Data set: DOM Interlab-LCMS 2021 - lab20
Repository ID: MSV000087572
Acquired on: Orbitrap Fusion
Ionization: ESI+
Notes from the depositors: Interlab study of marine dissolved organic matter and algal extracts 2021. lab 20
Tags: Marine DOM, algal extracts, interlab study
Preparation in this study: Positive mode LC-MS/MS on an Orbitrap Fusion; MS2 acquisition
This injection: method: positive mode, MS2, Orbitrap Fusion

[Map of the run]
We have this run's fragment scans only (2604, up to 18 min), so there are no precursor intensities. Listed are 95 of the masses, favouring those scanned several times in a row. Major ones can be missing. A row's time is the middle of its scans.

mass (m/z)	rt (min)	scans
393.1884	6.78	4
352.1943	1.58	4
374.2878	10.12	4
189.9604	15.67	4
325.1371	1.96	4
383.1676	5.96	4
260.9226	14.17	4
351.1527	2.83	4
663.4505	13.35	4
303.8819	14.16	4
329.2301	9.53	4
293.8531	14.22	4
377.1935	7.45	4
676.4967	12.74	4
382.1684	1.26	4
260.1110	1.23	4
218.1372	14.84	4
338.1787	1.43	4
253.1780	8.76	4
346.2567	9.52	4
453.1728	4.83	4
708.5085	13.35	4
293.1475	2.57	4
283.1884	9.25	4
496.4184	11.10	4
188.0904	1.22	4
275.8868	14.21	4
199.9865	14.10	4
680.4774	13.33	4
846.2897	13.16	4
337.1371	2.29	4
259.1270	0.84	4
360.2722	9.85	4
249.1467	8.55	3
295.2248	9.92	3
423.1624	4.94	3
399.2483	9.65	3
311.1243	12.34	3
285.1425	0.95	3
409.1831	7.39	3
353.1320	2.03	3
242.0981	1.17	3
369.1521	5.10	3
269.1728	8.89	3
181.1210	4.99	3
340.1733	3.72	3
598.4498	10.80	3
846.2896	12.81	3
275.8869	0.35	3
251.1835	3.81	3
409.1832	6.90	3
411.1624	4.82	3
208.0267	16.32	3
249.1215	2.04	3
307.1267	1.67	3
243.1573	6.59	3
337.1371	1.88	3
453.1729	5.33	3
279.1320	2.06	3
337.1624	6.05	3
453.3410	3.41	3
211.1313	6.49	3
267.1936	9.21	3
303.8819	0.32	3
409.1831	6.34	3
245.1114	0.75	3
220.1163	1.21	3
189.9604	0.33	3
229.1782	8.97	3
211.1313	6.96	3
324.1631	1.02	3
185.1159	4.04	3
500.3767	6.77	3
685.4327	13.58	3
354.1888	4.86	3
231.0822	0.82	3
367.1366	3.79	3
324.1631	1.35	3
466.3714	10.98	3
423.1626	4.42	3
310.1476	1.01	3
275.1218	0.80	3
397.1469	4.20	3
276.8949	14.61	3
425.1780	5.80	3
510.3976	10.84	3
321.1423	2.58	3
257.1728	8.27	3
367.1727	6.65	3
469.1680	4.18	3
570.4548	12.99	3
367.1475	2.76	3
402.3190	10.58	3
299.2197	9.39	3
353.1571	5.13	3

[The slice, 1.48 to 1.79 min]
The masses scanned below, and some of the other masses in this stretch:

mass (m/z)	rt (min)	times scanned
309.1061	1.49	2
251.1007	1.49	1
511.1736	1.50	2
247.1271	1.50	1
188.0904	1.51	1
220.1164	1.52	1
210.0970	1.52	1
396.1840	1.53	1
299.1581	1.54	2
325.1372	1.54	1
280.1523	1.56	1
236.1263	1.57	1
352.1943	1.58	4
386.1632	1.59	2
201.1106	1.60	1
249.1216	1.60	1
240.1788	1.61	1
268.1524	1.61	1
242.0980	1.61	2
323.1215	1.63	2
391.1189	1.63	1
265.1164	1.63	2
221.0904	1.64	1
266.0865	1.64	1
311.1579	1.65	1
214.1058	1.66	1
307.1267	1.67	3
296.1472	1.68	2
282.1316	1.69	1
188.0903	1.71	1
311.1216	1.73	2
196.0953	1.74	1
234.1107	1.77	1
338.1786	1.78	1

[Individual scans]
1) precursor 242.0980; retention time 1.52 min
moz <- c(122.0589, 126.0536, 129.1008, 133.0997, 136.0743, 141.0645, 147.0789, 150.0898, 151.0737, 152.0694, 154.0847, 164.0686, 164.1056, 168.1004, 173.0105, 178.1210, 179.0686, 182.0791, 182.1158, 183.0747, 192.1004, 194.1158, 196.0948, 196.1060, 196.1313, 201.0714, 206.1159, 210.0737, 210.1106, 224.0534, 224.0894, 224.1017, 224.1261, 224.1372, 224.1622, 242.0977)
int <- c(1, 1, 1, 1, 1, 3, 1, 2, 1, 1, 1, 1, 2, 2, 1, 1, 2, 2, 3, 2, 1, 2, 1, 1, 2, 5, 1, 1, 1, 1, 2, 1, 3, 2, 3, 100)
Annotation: Ion formula C9H17NNaO5+; adduct and structure open. This ion alone may not settle the call.

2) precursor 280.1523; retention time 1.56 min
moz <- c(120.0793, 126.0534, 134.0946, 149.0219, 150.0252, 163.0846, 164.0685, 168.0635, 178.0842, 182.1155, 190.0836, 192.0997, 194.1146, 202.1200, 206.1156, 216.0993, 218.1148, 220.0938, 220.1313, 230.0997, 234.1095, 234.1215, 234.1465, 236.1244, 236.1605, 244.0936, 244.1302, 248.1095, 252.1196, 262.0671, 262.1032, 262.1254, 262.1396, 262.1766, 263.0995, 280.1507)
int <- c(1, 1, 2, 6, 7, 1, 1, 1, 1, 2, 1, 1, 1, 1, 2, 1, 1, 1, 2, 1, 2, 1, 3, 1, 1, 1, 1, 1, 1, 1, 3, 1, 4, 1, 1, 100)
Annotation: Ion formula probably C15H22NO4+.
Peak formulas, by exact mass:
120.0793: C8H10N+ loss of C7H12O4
126.0534: C6H8NO2+ loss of C9H14O2
134.0946: C9H12N+ loss of C6H10O4
149.0219: C8H5O3+ loss of C7H17NO
164.0685: C9H10NO2+ loss of C6H12O2
168.0635: C8H10NO3+ loss of C7H12O
178.0842: C10H12NO2+ loss of C5H10O2
182.1155: C10H16NO2+ loss of C5H6O2
192.0997: C11H14NO2+ loss of C4H8O2
202.1200: C13H16NO+ loss of C2H6O3
206.1156: C12H16NO2+ loss of C3H6O2
216.0993: C13H14NO2+
218.1148: C13H16NO2+ loss of C2H6O2
220.1313: C13H18NO2+ loss of C2H4O2
234.1095: C13H16NO3+ loss of C2H6O
234.1465: C14H20NO2+ loss of CH2O2
244.1302: C15H18NO2+ loss of 2 H2O
280.1507: precursor

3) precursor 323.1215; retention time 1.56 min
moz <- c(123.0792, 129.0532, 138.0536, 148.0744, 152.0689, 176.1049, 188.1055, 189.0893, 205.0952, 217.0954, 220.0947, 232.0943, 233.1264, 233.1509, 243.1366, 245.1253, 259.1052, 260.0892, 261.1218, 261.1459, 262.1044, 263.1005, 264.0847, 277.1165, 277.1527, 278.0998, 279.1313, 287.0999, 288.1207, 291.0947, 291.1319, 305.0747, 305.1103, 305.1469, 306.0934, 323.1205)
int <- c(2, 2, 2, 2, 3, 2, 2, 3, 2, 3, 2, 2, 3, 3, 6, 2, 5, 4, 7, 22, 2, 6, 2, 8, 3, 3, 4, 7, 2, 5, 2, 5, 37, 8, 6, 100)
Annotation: Ion formula C15H19N2O6+; adduct and structure open.
Peak formulas, by exact mass:
123.0792: C8H11O+
129.0532: C6H9O3+ loss of C9H10N2O3
138.0536: C7H8NO2+ loss of C8H11NO4
148.0744: C9H10NO+ loss of C6H9NO5
152.0689: C8H10NO2+ loss of C7H9NO4
176.1049: C11H14NO+ loss of C4H5NO5
188.1055: C12H14NO+ loss of C3H5NO5
189.0893: C12H13O2+ loss of C3H6N2O4
205.0952: C11H13N2O2+ loss of C4H6O4
217.0954: C12H13N2O2+ loss of C3H6O4
220.0947: C12H14NO3+ loss of C3H5NO3
232.0943: C13H14NO3+ loss of C2H5NO3
233.1264: C13H17N2O2+ loss of C2H2O4
259.1052: C14H15N2O3+ loss of CH2O2 + H2O
260.0892: C14H14NO4+ loss of CH5NO2
261.1218: C14H17N2O3+ loss of CH2O3
262.1044: C14H16NO4+ loss of CH3NO2
263.1005: C13H15N2O4+ loss of C2H4O2
264.0847: C13H14NO5+ loss of C2H5NO
277.1165: C14H17N2O4+ loss of CH2O2
278.0998: C14H16NO5+ loss of CH3NO
279.1313: C14H19N2O4+ loss of CO2
287.0999: C15H15N2O4+ loss of 2 H2O
291.0947: C14H15N2O5+ loss of CH4O
305.1103: C15H17N2O5+ loss of H2O
323.1205: precursor

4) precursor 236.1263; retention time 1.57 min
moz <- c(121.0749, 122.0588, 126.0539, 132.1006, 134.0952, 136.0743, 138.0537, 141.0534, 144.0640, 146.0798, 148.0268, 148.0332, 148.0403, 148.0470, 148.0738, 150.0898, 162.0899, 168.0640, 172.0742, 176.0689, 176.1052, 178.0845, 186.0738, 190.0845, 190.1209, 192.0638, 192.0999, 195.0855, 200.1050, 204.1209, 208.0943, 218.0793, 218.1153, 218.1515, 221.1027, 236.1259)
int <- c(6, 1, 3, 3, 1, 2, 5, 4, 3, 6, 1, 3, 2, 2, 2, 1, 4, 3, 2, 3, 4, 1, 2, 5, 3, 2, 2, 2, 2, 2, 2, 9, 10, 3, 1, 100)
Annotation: Ion formula C13H18NO3+; adduct and structure open.
Peak formulas, by exact mass:
122.0588: C7H8NO+ loss of C6H10O2
126.0539: C6H8NO2+ loss of C7H10O
132.1006: C6H14NO2+ loss of C7H4O
134.0952: C9H12N+ loss of C4H6O3
136.0743: C8H10NO+ loss of C5H8O2
138.0537: C7H8NO2+ loss of C6H10O
141.0534: C7H9O3+ loss of C6H9N
144.0640: C6H10NO3+ loss of C7H8
146.0798: C6H12NO3+ loss of C7H6
148.0738: C9H10NO+ loss of C4H8O2
150.0898: C9H12NO+ loss of C4H6O2
162.0899: C10H12NO+ loss of C3H6O2
168.0640: C8H10NO3+ loss of C5H8
172.0742: C11H10NO+
176.0689: C10H10NO2+ loss of C3H8O
176.1052: C11H14NO+ loss of C2H4O2
178.0845: C10H12NO2+ loss of C3H6O
190.0845: C11H12NO2+ loss of C2H6O
190.1209: C12H16NO+ loss of CH2O2
192.0638: C10H10NO3+ loss of C3H8
192.0999: C11H14NO2+ loss of C2H4O
200.1050: C13H14NO+ loss of 2 H2O
208.0943: C11H14NO3+ loss of C2H4
218.1153: C13H16NO2+ loss of H2O
221.1027: C12H15NO3+•
236.1259: precursor

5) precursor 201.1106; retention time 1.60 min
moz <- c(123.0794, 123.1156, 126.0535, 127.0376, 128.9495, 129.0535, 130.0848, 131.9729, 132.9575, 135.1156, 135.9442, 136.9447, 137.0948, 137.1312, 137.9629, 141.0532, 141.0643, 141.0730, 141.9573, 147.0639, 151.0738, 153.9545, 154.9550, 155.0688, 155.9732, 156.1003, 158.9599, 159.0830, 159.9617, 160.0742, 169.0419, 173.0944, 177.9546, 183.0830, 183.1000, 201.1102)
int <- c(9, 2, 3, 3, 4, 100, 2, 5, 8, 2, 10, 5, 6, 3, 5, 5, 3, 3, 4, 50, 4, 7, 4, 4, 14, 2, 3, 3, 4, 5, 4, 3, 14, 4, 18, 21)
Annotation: Ion C10H17O4+, likely [M+H]+ of C10H16O4; structure open.
Peak formulas, by exact mass:
123.0794: C8H11O+ loss of C2H6O3
129.0535: C6H9O3+ loss of C4H8O
137.0948: C9H13O+ loss of CH2O2 + H2O
141.0532: C7H9O3+ loss of C3H8O
147.0639: C6H11O4+ loss of C4H6
183.1000: C10H15O3+ loss of H2O
201.1102: precursor

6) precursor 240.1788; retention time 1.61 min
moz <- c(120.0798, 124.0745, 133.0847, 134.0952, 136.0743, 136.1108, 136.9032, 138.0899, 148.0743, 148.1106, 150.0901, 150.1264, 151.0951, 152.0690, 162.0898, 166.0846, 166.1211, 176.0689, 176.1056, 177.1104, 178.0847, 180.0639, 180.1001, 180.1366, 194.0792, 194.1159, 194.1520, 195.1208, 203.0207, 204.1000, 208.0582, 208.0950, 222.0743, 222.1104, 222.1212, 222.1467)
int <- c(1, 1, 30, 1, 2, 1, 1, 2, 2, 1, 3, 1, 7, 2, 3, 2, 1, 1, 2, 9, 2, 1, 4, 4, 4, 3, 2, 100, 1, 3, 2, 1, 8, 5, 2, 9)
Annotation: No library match. No confident formula. Losses from the precursor: C2H7N to 195.1208. Low-mass fragments fit 151.0951 C6H15O4+.

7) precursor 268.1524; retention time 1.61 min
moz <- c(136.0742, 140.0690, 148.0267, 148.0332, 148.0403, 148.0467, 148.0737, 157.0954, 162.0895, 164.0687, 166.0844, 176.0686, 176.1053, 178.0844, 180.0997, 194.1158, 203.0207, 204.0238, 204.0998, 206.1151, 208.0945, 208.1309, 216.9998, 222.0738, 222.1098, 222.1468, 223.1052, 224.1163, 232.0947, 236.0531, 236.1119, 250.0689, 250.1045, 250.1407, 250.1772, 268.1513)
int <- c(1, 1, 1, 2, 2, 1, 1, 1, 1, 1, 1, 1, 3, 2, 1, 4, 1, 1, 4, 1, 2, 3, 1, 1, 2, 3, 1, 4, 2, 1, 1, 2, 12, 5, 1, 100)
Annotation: Ion formula C14H22NO4+; adduct and structure open.
Peak formulas, by exact mass:
136.0742: C8H10NO+ loss of C6H12O3
140.0690: C7H10NO2+ loss of C7H12O2
148.0737: C9H10NO+ loss of C5H12O3
162.0895: C10H12NO+ loss of C4H10O3
164.0687: C9H10NO2+ loss of C5H12O2
166.0844: C9H12NO2+ loss of C5H10O2
176.1053: C11H14NO+ loss of C3H8O3
178.0844: C10H12NO2+ loss of C4H10O2
180.0997: C10H14NO2+ loss of C4H8O2
194.1158: C11H16NO2+ loss of C3H6O2
204.0998: C12H14NO2+
206.1151: C12H16NO2+ loss of C2H6O2
208.0945: C11H14NO3+ loss of C3H8O
208.1309: C12H18NO2+ loss of C2H4O2
222.1098: C12H16NO3+ loss of C2H6O
222.1468: C13H20NO2+ loss of CH2O2
250.1407: C14H20NO3+ loss of H2O
268.1513: precursor

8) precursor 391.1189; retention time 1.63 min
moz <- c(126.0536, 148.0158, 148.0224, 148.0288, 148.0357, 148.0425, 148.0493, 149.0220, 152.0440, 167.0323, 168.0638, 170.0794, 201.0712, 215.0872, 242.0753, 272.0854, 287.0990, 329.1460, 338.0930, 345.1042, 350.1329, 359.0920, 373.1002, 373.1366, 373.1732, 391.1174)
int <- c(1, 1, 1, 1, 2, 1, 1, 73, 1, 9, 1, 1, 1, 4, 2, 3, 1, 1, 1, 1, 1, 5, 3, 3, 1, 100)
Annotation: Ion C14H24NaO11+, likely [M+Na]+ of C14H24O11; structure open. This ion alone may not settle the call.
Peak formulas, by exact mass:
149.0220: C8H5O3+
167.0323: C8H7O4+
215.0872: C8H16NaO5+ loss of C6H8O6
359.0920: C13H20NaO10+ loss of CH4O
391.1174: precursor

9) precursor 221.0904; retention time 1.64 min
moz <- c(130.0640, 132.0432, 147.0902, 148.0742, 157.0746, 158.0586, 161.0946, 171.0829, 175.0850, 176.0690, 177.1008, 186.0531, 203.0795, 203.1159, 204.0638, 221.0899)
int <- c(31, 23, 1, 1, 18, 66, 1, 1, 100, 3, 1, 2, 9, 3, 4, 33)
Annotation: Tentatively Oxindolylalanine, NC(CC1C(=O)Nc2ccccc21)C(=O)O (C11H12N2O3, [M+H]+).
Structure candidates for C11H12N2O3 [M+H]+, most likely first:
Oxindolylalanine, NC(CC1C(=O)Nc2ccccc21)C(=O)O: 0.64
O=C(O)C1CC2c3ccccc3NOC2N1: 0.04
2-(3-amino-2-oxo-3,4-dihydro-1H-quinolin-4-yl)acetic acid, NC1C(=O)Nc2ccccc2C1CC(=O)O: 0.04
O=C(O)C1CC2(O)c3ccccc3NC2N1: 0.03
not listed: 0.25
Peak formulas, by exact mass:
130.0640: C9H8N+ loss of C2H5NO3
132.0432: C8H6NO+ loss of C3H7NO2
157.0746: C10H9N2+ loss of CH2O2 + H2O
158.0586: C10H8NO+ loss of CH5NO2
175.0850: C10H11N2O+ loss of CH2O2
203.0795: C11H11N2O2+ loss of H2O
221.0899: precursor

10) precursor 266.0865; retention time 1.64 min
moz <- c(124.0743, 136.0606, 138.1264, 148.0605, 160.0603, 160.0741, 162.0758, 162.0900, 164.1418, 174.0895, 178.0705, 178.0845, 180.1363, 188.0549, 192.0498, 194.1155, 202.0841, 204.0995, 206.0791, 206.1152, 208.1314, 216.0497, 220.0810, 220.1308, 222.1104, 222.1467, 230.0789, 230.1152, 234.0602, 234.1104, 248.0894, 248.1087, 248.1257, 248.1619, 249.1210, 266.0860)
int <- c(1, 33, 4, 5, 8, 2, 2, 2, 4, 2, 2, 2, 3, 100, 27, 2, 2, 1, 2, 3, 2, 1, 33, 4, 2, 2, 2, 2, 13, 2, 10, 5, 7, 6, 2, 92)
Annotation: Ion C10H12N5O4+, likely [M+H]+ of C10H11N5O4; structure open. Class: Carboxylic acids and derivatives.
Structure candidates for C10H11N5O4 [M+H]+, most likely first:
COC(=O)CC(Nc1ncnc2nc[nH]c12)C(=O)O (in silico): 0.10
2-(7H-purin-6-ylamino)pentanedioic acid, O=C(O)CCC(Nc1ncnc2nc[nH]c12)C(=O)O: 0.04
not listed: 0.86
Peak formulas, by exact mass:
136.0606: C5H6N5+ loss of C5H6O4
148.0605: C6H6N5+ loss of C4H6O4
160.0603: C7H6N5+ loss of C3H6O4
188.0549: C8H6N5O+ loss of C2H6O3
192.0498: C7H6N5O2+ loss of C3H6O2
220.0810: C9H10N5O2+ loss of CH2O2
234.0602: C9H8N5O3+ loss of CH4O
266.0860: precursor

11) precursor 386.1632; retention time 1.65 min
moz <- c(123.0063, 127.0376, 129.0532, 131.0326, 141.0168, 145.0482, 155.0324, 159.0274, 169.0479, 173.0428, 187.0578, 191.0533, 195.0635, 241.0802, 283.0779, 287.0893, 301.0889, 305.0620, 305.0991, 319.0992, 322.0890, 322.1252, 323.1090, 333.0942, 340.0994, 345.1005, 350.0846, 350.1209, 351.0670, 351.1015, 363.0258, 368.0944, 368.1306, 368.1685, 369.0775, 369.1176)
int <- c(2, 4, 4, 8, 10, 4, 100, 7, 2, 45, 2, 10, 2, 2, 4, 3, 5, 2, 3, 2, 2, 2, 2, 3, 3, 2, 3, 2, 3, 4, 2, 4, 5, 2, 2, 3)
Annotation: Comes out with scan 8, and the two masses fit one molecule, C14H24O11, as [M+Na]+ there and [M+NH4]+ here. The ion is then C14H28NO11+.
Peak formulas, by exact mass:
127.0376: C6H7O3+
129.0532: C6H9O3+
131.0326: C5H7O4+
141.0168: C6H5O4+
145.0482: C6H9O4+
155.0324: C7H7O4+
159.0274: C6H7O5+
173.0428: C7H9O5+
191.0533: C7H11O6+ loss of C7H17NO5
301.0889: C13H17O8+

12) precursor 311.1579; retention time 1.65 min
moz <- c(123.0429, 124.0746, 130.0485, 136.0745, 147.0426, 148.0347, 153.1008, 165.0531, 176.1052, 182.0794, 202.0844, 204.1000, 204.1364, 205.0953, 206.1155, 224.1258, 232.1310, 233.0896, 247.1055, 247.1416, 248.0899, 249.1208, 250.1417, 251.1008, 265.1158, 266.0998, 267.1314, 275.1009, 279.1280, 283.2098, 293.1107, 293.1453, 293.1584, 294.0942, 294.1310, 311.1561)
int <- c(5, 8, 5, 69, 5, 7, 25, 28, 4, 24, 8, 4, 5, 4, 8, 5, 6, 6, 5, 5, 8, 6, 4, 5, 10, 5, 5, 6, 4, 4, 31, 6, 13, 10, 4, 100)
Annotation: Ion formula probably C15H23N2O5+. The call may need more than this one scan.
Peak formulas, by exact mass:
123.0429: C7H7O2+ loss of C8H16N2O3
124.0746: C7H10NO+ loss of C8H13NO4
130.0485: C5H8NO3+ loss of C10H15NO2
136.0745: C8H10NO+ loss of C7H13NO4
147.0426: C9H7O2+ loss of C6H16N2O3
153.1008: C8H13N2O+ loss of C7H10O4
165.0531: C9H9O3+ loss of C6H14N2O2
176.1052: C11H14NO+ loss of C4H9NO4
182.0794: C9H12NO3+ loss of C6H11NO2
202.0844: C12H12NO2+
204.1000: C12H14NO2+ loss of C3H9NO3
204.1364: C13H18NO+ loss of C2H5NO4
205.0953: C11H13N2O2+ loss of C4H10O3
206.1155: C12H16NO2+ loss of C3H7NO3
224.1258: C12H18NO3+ loss of C3H5NO2
232.1310: C14H18NO2+ loss of CH5NO3
233.0896: C12H13N2O3+
247.1055: C13H15N2O3+
247.1416: C14H19N2O2+ loss of CH2O2 + H2O
248.0899: C13H14NO4+
249.1208: C13H17N2O3+ loss of C2H6O2
250.1417: C14H20NO3+ loss of CH3NO2
251.1008: C12H15N2O4+ loss of C3H8O
265.1158: C13H17N2O4+ loss of C2H6O
266.0998: C13H16NO5+ loss of C2H7N
267.1314: C13H19N2O4+ loss of C2H4O
294.1310: C15H20NO5+ loss of NH3
311.1561: precursor

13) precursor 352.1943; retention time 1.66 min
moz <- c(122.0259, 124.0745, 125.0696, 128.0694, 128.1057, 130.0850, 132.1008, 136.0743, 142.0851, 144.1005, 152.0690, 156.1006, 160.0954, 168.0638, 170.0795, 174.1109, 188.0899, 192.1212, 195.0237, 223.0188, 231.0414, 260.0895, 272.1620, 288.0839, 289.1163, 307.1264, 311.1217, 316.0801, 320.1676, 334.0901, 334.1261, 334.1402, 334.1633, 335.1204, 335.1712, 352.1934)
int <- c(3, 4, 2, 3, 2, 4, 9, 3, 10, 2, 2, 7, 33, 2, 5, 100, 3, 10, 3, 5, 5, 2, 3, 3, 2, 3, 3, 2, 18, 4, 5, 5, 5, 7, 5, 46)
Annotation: Ion C15H30NO8+, likely [M+H]+ of C15H29NO8; structure open.
Peak formulas, by exact mass:
130.0850: C6H12NO2+
132.1008: C6H14NO2+
142.0851: C7H12NO2+
156.1006: C8H14NO2+ loss of C7H16O6
160.0954: C7H14NO3+ loss of C8H16O5
170.0795: C8H12NO3+
174.1109: C8H16NO3+ loss of C7H14O5
192.1212: C8H18NO4+ loss of C7H12O4
320.1676: C14H26NO7+ loss of CH4O
352.1934: precursor

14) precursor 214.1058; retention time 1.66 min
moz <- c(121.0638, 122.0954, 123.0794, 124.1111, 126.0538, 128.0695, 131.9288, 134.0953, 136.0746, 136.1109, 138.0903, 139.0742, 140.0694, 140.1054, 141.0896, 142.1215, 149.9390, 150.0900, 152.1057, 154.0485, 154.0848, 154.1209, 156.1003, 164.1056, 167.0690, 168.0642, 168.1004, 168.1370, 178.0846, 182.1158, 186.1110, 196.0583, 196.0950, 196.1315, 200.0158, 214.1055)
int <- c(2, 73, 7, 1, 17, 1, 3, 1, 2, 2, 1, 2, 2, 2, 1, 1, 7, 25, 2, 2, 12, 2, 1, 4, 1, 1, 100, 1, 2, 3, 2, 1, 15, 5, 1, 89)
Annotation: C10H15NO4, seen as [M+H]+. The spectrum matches kainic acid, C=C(C)C1CNC(C(=O)O)C1CC(=O)O (MSI level 2).
Peak formulas, by exact mass:
122.0954: C8H12N+ loss of C2H4O4
123.0794: C8H11O+ loss of C2H5NO3
124.1111: C8H14N+ loss of C2H2O4
126.0538: C6H8NO2+ loss of C4H8O2
150.0900: C9H12NO+ loss of CH2O2 + H2O
154.0848: C8H12NO2+ loss of C2H4O2
168.1004: C9H14NO2+ loss of CH2O2
196.0950: C10H14NO3+ loss of H2O
214.1055: precursor

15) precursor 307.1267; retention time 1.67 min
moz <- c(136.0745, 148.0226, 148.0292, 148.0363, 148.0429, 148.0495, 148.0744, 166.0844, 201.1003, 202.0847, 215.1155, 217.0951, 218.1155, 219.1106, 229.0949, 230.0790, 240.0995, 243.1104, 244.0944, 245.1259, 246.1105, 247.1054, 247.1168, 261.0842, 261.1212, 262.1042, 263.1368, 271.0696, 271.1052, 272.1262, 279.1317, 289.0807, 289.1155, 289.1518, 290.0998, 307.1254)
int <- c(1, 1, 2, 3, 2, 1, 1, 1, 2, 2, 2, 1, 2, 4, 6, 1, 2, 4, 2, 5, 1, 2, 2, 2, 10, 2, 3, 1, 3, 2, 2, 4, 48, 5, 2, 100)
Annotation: Ion formula C15H19N2O5+; adduct and structure open.
Peak formulas, by exact mass:
201.1003: C12H13N2O+ loss of C3H6O4
215.1155: C13H15N2O+ loss of C2H4O4
219.1106: C12H15N2O2+ loss of C3H4O3
229.0949: C13H13N2O2+ loss of C2H6O3
243.1104: C14H15N2O2+ loss of CH2O2 + H2O
245.1259: C14H17N2O2+ loss of CH2O3
247.1054: C13H15N2O3+ loss of C2H4O2
261.1212: C14H17N2O3+ loss of CH2O2
263.1368: C14H19N2O3+ loss of CO2
271.1052: C15H15N2O3+ loss of 2 H2O
279.1317: C14H19N2O4+ loss of CO
289.1155: C15H17N2O4+ loss of H2O
290.0998: C15H16NO5+ loss of NH3
307.1254: precursor

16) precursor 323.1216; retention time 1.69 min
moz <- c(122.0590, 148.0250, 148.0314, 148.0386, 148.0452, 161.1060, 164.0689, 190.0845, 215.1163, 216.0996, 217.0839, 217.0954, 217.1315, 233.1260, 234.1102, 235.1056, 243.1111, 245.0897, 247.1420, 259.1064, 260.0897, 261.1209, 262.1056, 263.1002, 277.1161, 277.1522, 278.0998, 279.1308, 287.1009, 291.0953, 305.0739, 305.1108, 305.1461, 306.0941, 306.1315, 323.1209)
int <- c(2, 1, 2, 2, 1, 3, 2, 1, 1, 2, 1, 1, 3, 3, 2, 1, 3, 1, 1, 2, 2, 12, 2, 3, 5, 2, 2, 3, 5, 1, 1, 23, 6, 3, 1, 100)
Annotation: Ion formula C15H19N2O6+; adduct and structure open.
Peak formulas, by exact mass:
122.0590: C7H8NO+
148.0386: C8H6NO2+ loss of C7H13NO4
161.1060: C10H13N2+ loss of C5H6O6
164.0689: C9H10NO2+ loss of C6H9NO4
190.0845: C11H12NO2+ loss of C4H7NO4
215.1163: C13H15N2O+ loss of C2H4O5
216.0996: C13H14NO2+ loss of C2H5NO4
217.0839: C13H13O3+ loss of C2H6N2O3
217.0954: C12H13N2O2+ loss of C3H6O4
217.1315: C13H17N2O+ loss of C2H2O5
233.1260: C13H17N2O2+ loss of C2H2O4
234.1102: C13H16NO3+ loss of C2H3NO3
235.1056: C12H15N2O3+ loss of C3H4O3
243.1111: C14H15N2O2+ loss of CH4O4
245.0897: C13H13N2O3+ loss of C2H6O3
259.1064: C14H15N2O3+ loss of CH2O2 + H2O
260.0897: C14H14NO4+ loss of CH5NO2
261.1209: C14H17N2O3+ loss of CH2O3
262.1056: C14H16NO4+ loss of CH3NO2
263.1002: C13H15N2O4+ loss of C2H4O2
277.1161: C14H17N2O4+ loss of CH2O2
278.0998: C14H16NO5+ loss of CH3NO
279.1308: C14H19N2O4+ loss of CO2
287.1009: C15H15N2O4+ loss of 2 H2O
291.0953: C14H15N2O5+ loss of CH4O
305.1108: C15H17N2O5+ loss of H2O
306.0941: C15H16NO6+ loss of NH3
323.1209: precursor

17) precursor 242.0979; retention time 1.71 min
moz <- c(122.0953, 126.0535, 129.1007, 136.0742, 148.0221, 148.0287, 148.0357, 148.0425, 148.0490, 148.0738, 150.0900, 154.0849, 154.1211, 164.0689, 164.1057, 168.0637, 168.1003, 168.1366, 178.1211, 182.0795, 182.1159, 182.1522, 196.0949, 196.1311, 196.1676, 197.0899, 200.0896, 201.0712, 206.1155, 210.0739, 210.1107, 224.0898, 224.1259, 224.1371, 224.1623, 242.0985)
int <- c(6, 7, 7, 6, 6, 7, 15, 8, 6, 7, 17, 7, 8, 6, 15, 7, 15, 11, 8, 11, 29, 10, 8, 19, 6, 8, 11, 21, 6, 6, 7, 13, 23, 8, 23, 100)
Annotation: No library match. No confident formula. Low-mass fragments fit 168.0637 C8H10NO3+.

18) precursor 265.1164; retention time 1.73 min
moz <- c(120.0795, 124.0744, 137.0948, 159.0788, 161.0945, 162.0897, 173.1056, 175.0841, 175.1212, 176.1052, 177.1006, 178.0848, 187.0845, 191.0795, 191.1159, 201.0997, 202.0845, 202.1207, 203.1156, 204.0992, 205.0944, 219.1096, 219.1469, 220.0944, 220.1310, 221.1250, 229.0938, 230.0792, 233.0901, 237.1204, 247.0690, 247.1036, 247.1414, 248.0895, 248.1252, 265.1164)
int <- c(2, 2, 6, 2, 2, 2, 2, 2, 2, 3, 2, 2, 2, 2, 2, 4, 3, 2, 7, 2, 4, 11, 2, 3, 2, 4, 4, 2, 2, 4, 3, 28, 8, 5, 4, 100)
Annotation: Ion formula C13H17N2O4+; adduct and structure open. May be an in-source fragment.

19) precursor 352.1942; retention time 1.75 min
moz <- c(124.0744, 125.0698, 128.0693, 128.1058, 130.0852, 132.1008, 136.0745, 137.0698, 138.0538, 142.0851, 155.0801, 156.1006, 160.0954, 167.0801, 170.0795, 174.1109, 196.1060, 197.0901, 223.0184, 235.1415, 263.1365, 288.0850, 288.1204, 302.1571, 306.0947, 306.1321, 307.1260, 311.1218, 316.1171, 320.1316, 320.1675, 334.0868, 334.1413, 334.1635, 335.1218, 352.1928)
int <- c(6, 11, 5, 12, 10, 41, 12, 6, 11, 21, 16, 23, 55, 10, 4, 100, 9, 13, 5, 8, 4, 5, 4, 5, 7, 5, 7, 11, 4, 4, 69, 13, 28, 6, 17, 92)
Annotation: Ion formula probably C15H30NO8+.
Peak formulas, by exact mass:
124.0744: C7H10NO+
128.0693: C6H10NO2+
128.1058: C7H14NO+
130.0852: C6H12NO2+
132.1008: C6H14NO2+
136.0745: C8H10NO+
138.0538: C7H8NO2+
142.0851: C7H12NO2+
156.1006: C8H14NO2+ loss of C7H16O6
160.0954: C7H14NO3+ loss of C8H16O5
170.0795: C8H12NO3+
174.1109: C8H16NO3+ loss of C7H14O5
302.1571: C14H24NO6+
320.1675: C14H26NO7+ loss of CH4O
352.1928: precursor

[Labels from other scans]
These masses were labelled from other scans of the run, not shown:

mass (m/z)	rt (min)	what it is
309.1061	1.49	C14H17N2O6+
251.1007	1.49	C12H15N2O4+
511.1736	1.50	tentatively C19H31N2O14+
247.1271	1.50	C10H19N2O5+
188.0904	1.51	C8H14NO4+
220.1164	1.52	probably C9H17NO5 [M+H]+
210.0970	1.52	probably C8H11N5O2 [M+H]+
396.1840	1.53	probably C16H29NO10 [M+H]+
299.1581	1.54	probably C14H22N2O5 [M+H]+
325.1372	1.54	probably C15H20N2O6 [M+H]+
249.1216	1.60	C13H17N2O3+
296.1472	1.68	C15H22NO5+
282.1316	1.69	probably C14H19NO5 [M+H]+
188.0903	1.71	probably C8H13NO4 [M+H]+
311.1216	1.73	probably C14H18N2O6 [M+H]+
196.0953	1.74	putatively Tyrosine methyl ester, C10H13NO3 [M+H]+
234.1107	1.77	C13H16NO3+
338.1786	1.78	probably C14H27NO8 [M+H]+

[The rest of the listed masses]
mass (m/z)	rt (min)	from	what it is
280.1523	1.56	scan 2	tentatively C15H22NO4+
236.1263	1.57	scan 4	C13H18NO3+
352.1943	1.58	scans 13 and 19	probably C15H29NO8 [M+H]+
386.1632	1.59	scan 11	probably C14H24O11 [M+NH4]+
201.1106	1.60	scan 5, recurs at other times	probably C10H16O4 [M+H]+ (perhaps background, or a peak's tail)
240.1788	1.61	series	probably a PEG-type polymer or detergent, one of a series with steps of C2H4O
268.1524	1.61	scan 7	C14H22NO4+
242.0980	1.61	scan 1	probably C9H17NNaO5+
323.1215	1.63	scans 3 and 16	C15H19N2O6+
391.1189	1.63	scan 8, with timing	probably [M+Na]+ of the molecule that gives 386.1632 (C14H24O11)
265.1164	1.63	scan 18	probably C13H17N2O4+
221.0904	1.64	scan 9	tentatively Oxindolylalanine, C11H12N2O3 [M+H]+
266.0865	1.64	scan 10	probably C10H11N5O4 [M+H]+
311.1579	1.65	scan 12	tentatively C15H23N2O5+
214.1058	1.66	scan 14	putatively kainic acid, C10H15NO4 [M+H]+
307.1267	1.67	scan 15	C15H19N2O5+

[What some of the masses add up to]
- At 1.59 min, 2 masses probably come from one molecule, C14H24O11: 386.1632 [M+NH4]+ and 391.1189 [M+Na]+.